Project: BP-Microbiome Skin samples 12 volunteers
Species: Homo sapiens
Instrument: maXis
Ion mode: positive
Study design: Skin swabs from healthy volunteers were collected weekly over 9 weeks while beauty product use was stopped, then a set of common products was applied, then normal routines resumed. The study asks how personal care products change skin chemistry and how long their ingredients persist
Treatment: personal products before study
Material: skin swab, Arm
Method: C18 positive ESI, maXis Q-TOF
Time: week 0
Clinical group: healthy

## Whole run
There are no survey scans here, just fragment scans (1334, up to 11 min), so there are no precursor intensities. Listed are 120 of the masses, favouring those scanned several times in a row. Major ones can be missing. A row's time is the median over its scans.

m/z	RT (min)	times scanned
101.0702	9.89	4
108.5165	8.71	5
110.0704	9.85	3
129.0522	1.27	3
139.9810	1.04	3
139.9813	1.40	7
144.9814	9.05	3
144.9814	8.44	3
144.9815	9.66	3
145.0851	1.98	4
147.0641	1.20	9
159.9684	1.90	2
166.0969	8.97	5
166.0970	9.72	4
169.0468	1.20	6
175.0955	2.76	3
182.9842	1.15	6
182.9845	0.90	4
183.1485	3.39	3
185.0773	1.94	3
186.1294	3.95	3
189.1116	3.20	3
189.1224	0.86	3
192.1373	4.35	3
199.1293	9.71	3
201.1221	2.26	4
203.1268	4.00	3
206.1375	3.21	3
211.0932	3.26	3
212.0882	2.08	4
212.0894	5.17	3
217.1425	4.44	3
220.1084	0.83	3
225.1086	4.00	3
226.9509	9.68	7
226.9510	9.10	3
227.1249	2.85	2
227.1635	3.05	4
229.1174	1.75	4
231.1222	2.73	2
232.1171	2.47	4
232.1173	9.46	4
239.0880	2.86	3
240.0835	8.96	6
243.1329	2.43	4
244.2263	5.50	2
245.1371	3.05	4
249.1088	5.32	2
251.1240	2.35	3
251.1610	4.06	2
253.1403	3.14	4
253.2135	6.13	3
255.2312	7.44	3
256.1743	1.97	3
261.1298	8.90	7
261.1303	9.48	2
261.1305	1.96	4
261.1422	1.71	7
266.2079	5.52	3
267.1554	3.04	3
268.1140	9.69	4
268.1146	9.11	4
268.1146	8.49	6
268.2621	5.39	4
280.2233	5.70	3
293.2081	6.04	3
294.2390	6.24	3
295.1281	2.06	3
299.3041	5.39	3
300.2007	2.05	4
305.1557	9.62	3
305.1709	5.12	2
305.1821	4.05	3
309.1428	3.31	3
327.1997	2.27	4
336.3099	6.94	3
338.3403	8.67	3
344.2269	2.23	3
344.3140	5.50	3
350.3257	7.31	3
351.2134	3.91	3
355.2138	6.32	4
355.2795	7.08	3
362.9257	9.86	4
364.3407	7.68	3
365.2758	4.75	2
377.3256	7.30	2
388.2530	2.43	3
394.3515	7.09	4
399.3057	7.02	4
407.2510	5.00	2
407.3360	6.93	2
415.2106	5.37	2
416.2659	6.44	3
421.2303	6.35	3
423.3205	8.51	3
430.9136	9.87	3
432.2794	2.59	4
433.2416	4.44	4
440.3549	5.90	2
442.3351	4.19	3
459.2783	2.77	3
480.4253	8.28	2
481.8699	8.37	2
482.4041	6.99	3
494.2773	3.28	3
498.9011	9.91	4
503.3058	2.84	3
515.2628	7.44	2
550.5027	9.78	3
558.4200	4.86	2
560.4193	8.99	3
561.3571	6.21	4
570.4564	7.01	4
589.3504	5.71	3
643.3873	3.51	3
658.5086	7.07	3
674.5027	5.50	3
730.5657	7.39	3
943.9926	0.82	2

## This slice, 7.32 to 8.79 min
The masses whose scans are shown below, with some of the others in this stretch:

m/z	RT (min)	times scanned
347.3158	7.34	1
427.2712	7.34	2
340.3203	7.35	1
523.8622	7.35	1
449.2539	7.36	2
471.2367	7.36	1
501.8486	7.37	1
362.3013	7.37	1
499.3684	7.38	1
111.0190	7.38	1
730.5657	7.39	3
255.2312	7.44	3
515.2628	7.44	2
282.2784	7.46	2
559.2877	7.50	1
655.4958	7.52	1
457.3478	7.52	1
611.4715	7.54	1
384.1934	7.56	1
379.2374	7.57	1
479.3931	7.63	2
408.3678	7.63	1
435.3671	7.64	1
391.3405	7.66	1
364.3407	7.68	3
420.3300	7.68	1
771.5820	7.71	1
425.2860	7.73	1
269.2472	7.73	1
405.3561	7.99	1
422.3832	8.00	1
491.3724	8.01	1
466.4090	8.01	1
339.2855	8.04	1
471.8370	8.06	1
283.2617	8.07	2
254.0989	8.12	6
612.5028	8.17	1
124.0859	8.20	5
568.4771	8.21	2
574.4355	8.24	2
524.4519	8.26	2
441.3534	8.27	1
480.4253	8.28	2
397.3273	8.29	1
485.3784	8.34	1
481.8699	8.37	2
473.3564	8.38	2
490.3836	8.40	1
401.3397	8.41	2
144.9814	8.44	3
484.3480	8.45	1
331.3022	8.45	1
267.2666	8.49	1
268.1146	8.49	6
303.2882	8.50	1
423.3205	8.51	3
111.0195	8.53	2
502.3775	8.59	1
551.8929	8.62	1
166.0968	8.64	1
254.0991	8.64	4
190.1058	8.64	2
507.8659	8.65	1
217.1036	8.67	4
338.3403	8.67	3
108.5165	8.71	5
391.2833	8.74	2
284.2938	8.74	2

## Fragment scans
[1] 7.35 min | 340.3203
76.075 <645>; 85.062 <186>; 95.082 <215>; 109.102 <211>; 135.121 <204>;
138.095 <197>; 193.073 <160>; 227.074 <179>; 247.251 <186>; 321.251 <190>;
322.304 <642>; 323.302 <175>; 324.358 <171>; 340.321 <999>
Likely the lipid FA 18:1 amide of isopropanolamine (C21H41NO2, [M+H]+). Much of the strong signal is not assigned to this ion.

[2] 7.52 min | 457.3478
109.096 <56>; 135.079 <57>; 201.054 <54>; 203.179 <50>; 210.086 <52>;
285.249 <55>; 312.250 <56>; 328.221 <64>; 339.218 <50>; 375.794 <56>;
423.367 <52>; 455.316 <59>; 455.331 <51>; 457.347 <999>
Best ion formula, uncertain: C24H50NaO6+. This ion alone may not settle the call.

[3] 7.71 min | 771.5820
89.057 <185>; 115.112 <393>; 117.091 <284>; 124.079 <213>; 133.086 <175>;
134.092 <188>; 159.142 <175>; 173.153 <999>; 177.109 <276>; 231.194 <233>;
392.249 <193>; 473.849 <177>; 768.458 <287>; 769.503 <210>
Composition C40H83O13+; not identified further. A better scan would help confirm this. Much of the strong signal is not assigned to this ion.

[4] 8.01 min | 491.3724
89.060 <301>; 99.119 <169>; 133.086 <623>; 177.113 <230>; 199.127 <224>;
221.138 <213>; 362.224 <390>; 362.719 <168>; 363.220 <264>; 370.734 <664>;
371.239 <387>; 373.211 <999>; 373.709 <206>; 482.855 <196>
Best ion formula, uncertain: C30H51O5+. A better scan would help confirm this. Much of the strong signal is not assigned to this ion.

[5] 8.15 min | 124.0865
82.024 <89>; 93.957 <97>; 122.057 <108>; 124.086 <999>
Best ion formula, uncertain: C6H10N3+. A better scan would help confirm this.

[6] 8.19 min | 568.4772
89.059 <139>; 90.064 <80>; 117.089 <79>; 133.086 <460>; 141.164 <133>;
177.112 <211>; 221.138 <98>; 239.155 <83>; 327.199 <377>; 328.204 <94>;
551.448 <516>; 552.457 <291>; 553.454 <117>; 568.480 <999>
Tentatively CCCCCCCCCCCCCCCCOCCOCCOCCOCCOCCOCCOCCO or a related isomer (C30H62O8, [M+NH4]+). Class: Organooxygen compounds. A better scan would help confirm this.
Assigned peaks: 568.480 = precursor; 551.448 = C30H63O8+ (NH3 lost); 327.199 = C14H31O8+; 141.164 = C10H21+; 117.089 = C6H13O2+

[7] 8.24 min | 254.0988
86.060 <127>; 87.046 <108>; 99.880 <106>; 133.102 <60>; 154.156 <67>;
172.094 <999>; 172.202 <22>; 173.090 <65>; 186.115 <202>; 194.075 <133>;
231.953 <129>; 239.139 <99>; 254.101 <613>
C10H17NNaO5+; most likely C10H17NO5 as [M+Na]+. No structure assigned. Class: Carboxylic acids and derivatives. A better scan would help confirm this.
Assigned peaks: 254.101 = precursor; 172.094 = C6H15NNaO3+ (C4H2O2 lost); 133.102 = C10H13+; 86.060 = C4H8NO+
Possible structures for C10H17NO5 [M+Na]+ (probability): 2-[acetyl(2-acetyloxyethyl)amino]ethyl acetate, CC(=O)OCCN(CCOC(C)=O)C(C)=O (0.47); other (0.53)

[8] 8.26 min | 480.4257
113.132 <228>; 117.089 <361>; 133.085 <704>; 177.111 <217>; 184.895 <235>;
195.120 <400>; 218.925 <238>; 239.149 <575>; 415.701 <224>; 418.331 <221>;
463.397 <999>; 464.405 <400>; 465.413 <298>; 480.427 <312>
Best ion formula, uncertain: C26H58NO6+.

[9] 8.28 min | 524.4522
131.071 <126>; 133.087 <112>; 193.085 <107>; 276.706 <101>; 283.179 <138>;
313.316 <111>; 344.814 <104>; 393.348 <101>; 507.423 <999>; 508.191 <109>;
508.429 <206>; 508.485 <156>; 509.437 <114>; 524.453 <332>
Best ion formula, uncertain: C28H62NO7+.

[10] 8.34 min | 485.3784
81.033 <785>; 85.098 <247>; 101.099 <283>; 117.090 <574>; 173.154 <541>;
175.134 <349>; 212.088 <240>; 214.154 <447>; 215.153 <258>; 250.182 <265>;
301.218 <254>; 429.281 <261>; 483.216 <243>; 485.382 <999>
Best ion formula, uncertain: C26H54NaO6+. This ion alone may not settle the call.

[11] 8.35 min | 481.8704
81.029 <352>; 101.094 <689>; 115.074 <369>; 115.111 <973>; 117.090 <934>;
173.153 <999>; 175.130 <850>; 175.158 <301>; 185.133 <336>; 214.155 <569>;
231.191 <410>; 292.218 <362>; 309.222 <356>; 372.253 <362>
Formula: undetermined. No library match.

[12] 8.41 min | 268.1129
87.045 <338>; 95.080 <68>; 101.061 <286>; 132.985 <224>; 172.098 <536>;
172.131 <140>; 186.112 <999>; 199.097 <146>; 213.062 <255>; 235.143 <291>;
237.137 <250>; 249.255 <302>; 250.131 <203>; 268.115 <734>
Fragments with one fitting formula: 101.061 C5H9O2+, 87.045 C4H7O2+. Formula: undetermined. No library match.

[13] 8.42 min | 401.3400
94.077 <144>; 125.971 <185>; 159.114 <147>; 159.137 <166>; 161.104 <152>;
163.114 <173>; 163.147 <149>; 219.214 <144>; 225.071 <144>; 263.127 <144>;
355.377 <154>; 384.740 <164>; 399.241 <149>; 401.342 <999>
Best ion formula, uncertain: C27H45O2+. A better scan would help confirm this. Much of the strong signal is not assigned to this ion.

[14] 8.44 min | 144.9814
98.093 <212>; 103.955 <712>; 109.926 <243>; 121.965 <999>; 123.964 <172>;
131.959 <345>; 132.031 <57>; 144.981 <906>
Likely inorganic or metal-containing ion.

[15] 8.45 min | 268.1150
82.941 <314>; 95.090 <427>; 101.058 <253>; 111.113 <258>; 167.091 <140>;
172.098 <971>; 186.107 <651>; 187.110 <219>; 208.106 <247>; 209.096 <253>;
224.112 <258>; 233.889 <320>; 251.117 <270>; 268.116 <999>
Best ion formula, uncertain: C11H19NNaO5+. A better scan would help confirm this.

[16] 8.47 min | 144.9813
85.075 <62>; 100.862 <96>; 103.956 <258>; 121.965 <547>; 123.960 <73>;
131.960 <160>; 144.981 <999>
Likely inorganic or metal-containing ion.

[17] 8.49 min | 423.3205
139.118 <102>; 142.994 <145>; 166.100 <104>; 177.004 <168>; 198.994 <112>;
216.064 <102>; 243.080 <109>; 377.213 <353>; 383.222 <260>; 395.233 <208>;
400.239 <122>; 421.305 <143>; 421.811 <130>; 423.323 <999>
Best ion formula, uncertain: C27H44NaO2+. This ion alone may not settle the call. Much of the strong signal is not assigned to this ion.

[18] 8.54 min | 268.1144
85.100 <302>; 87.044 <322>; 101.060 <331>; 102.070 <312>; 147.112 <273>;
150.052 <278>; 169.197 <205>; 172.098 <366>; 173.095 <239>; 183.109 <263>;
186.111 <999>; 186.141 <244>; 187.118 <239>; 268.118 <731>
Composition C11H19NNaO5+; not identified further. A better scan would help confirm this.

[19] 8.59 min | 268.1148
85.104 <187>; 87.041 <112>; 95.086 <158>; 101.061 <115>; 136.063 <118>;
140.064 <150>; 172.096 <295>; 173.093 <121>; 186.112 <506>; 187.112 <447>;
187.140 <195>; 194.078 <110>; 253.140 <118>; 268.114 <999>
Composition C11H19NNaO5+; not identified further. A better scan would help confirm this.

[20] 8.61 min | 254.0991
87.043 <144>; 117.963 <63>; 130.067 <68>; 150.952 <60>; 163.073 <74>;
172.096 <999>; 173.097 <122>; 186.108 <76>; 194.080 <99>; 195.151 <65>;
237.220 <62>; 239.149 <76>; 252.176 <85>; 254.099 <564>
C10H17NNaO5+; most likely C10H17NO5 as [M+Na]+. No structure assigned. This ion alone may not settle the call.
Assigned peaks: 254.099 = precursor; 194.080 = C8H13NNaO3+ (C2H4O2 lost); 172.096 = C8H14NO3+ (C2H3NaO2 lost); 163.073 = C8H12NaO2+ (C2H5NO3 lost); 87.043 = C4H7O2+

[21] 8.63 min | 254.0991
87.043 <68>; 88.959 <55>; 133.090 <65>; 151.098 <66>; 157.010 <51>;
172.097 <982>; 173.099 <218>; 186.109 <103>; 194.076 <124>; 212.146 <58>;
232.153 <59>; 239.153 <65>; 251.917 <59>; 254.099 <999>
Tentatively 2-[acetyl(2-acetyloxyethyl)amino]ethyl acetate, CC(=O)OCCN(CCOC(C)=O)C(C)=O (C10H17NO5, [M+Na]+). Class: Carboxylic acids and derivatives. A better scan would help confirm this.
Assigned peaks: 254.099 = precursor; 172.097 = C8H14NO3+ (C2H3NaO2 lost); 157.010 = C4H6NaO5+ (C6H11N lost); 87.043 = C4H7O2+
Possible structures for C10H17NO5 [M+Na]+ (probability): 2-[acetyl(2-acetyloxyethyl)amino]ethyl acetate, CC(=O)OCCN(CCOC(C)=O)C(C)=O (0.54); other (0.46)

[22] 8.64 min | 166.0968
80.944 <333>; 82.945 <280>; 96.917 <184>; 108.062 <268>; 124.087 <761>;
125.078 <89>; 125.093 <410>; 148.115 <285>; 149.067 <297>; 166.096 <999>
Best ion formula, uncertain: C8H12N3O+. A better scan would help confirm this.

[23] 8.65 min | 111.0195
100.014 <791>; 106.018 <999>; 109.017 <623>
Best ion formula, uncertain: C2H8O3P+. A better scan would help confirm this. Much of the strong signal is not assigned to this ion.

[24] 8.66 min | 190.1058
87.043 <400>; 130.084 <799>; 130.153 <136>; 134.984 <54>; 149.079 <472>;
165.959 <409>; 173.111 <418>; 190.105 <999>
Losses from the precursor: C2H4O2 to 130.084. Fragments with one fitting formula: 87.043 C4H7O2+. Formula: undetermined. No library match.

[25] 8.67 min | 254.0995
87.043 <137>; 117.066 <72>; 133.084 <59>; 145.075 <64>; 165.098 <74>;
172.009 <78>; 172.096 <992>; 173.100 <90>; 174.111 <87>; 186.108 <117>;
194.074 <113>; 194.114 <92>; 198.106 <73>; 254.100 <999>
C10H17NNaO5+; most likely C10H17NO5 as [M+Na]+. No structure assigned. This ion alone may not settle the call.
Assigned peaks: 254.100 = precursor; 174.111 = C8H16NO3+ (C2HNaO2 lost); 172.096 = C8H14NO3+ (C2H3NaO2 lost); 87.043 = C4H7O2+

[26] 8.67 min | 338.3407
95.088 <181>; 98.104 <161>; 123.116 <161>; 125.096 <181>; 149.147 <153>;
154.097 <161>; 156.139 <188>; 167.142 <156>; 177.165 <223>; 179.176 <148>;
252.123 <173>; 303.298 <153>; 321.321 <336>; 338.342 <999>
Composition C22H44NO+; not identified further. A better scan would help confirm this. Much of the strong signal is not assigned to this ion.

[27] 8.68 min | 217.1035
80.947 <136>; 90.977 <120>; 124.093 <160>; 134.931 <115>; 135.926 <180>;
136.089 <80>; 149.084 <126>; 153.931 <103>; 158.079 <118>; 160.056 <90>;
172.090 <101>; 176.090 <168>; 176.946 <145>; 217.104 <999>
Likely inorganic or metal-containing ion. A better scan would help confirm this.

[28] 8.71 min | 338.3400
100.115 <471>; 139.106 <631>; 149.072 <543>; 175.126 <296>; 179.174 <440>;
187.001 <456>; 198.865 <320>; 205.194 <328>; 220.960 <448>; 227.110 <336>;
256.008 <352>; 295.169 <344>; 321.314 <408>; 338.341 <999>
Best ion formula, uncertain: C22H44NO+. A better scan would help confirm this. Much of the strong signal is not assigned to this ion.

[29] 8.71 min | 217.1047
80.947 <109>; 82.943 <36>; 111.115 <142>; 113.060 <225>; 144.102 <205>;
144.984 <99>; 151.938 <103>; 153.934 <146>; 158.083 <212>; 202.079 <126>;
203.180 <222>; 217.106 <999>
Likely inorganic or metal-containing ion. A better scan would help confirm this.

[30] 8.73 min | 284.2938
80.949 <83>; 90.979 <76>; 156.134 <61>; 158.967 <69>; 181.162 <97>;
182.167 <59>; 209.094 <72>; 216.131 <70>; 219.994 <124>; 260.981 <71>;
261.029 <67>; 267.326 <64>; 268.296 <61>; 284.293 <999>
Best ion formula, uncertain: C18H38NO+. A better scan would help confirm this.

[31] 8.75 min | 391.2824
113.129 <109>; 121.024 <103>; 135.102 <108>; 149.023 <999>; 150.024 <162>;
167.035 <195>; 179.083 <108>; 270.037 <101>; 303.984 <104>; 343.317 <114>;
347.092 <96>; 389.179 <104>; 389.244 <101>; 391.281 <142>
C24H39O4+; most likely C24H38O4 as [M+H]+. No structure assigned.
Assigned peaks: 391.281 = precursor; 167.035 = C8H7O4+; 149.023 = C8H5O3+; 135.102 = C6H15O3+

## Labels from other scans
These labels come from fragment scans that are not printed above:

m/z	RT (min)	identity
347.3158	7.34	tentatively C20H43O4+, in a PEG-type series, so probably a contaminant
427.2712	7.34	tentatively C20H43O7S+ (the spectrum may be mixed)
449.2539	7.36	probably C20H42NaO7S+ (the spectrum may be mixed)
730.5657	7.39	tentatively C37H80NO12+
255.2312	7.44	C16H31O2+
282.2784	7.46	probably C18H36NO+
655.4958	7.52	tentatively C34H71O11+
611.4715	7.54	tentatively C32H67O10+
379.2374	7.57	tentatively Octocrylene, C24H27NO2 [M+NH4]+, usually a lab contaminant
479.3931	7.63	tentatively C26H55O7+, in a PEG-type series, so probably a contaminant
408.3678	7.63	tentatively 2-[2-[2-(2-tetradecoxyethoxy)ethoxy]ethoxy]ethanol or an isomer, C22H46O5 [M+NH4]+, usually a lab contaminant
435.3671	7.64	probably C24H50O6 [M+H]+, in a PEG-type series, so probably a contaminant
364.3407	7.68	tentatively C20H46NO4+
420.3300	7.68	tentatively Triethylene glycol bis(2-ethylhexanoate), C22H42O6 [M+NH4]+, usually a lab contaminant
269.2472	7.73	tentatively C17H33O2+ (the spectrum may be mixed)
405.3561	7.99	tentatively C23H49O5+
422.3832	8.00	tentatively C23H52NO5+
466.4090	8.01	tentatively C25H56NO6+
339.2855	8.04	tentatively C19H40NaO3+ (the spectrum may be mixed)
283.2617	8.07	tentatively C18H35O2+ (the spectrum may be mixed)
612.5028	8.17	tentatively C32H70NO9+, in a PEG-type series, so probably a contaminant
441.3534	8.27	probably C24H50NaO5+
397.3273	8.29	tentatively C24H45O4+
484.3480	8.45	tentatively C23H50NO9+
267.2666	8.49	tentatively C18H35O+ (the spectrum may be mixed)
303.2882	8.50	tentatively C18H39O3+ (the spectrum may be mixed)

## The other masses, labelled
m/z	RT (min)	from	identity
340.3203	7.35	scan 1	likely FA 18:1 amide of isopropanolamine, C21H41NO2 [M+H]+ (the spectrum may be mixed), usually a lab contaminant
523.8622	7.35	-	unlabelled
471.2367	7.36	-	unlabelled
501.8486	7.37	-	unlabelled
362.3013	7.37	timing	probably [M+Na]+ of the molecule that gives 340.3203 (likely FA 18:1 amide of isopropanolamine), usually a lab contaminant
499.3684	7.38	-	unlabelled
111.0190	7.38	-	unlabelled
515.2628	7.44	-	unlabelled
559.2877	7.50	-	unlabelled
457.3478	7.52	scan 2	tentatively C24H50NaO6+
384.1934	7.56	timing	probably [M+Na]+ of the molecule that gives 379.2374 (tentatively Octocrylene), usually a lab contaminant
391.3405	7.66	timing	probably [M+H]+ of the molecule that gives 408.3678 (C22H46O5), usually a lab contaminant
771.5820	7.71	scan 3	probably C40H83O13+ (the spectrum may be mixed)
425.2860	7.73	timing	probably [M+Na]+ of the molecule that gives 420.3300 (tentatively Triethylene glycol bis(2-ethylhexanoate)), usually a lab contaminant
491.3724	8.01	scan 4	tentatively C30H51O5+ (the spectrum may be mixed)
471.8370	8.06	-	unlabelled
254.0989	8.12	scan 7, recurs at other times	probably C10H17NO5 [M+Na]+ (perhaps background, or a peak's tail)
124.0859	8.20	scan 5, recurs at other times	tentatively C6H10N3+ (perhaps background, or a peak's tail)
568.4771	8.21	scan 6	tentatively CCCCCCCCCCCCCCCCOCCOCCOCCOCCOCCOCCOCCO or an isomer, C30H62O8 [M+NH4]+, usually a lab contaminant
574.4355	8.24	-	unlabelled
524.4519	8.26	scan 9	tentatively C28H62NO7+, in a PEG-type series, so probably a contaminant
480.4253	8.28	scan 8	tentatively C26H58NO6+, in a PEG-type series, so probably a contaminant
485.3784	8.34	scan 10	tentatively C26H54NaO6+
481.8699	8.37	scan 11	unlabelled
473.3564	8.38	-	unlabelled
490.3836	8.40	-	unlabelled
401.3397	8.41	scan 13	tentatively C27H45O2+ (the spectrum may be mixed)
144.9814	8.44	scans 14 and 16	probably an inorganic or metal-containing ion
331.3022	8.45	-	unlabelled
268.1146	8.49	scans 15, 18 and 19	tentatively C11H19NNaO5+
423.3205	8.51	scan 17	tentatively C27H44NaO2+ (the spectrum may be mixed)
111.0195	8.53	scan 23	tentatively C2H8O3P+ (the spectrum may be mixed)
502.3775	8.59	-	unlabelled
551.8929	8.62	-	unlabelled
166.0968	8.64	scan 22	tentatively C8H12N3O+
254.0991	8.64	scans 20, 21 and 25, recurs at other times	tentatively 2-[acetyl(2-acetyloxyethyl)amino]ethyl acetate, C10H17NO5 [M+Na]+, usually a lab contaminant (perhaps background, or a peak's tail)
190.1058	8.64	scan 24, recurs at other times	unlabelled (perhaps background, or a peak's tail)
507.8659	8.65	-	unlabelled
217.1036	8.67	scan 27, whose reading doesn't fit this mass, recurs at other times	unlabelled (perhaps background, or a peak's tail)
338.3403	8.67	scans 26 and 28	probably C22H44NO+ (the spectrum may be mixed)
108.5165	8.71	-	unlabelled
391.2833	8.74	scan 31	probably C24H38O4 [M+H]+
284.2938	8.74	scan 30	tentatively C18H38NO+

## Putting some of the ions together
- At 7.35 min, 2 masses probably come from one molecule, likely FA 18:1 amide of isopropanolamine (C21H41NO2), usually a lab contaminant: 340.3203 [M+H]+ and 362.3013 [M+Na]+.
- At 7.57 min, 2 masses probably come from one molecule, tentatively Octocrylene (C24H27NO2), usually a lab contaminant: 379.2374 [M+NH4]+ and 384.1934 [M+Na]+.
- At 7.63 min, 2 masses probably come from one molecule, tentatively 2-[2-[2-(2-tetradecoxyethoxy)ethoxy]ethoxy]ethanol or an isomer (C22H46O5), usually a lab contaminant: 408.3678 [M+NH4]+ and 391.3405 [M+H]+.
- At 7.68 min, 2 masses probably come from one molecule, tentatively Triethylene glycol bis(2-ethylhexanoate) (C22H42O6), usually a lab contaminant: 420.3300 [M+NH4]+ and 425.2860 [M+Na]+.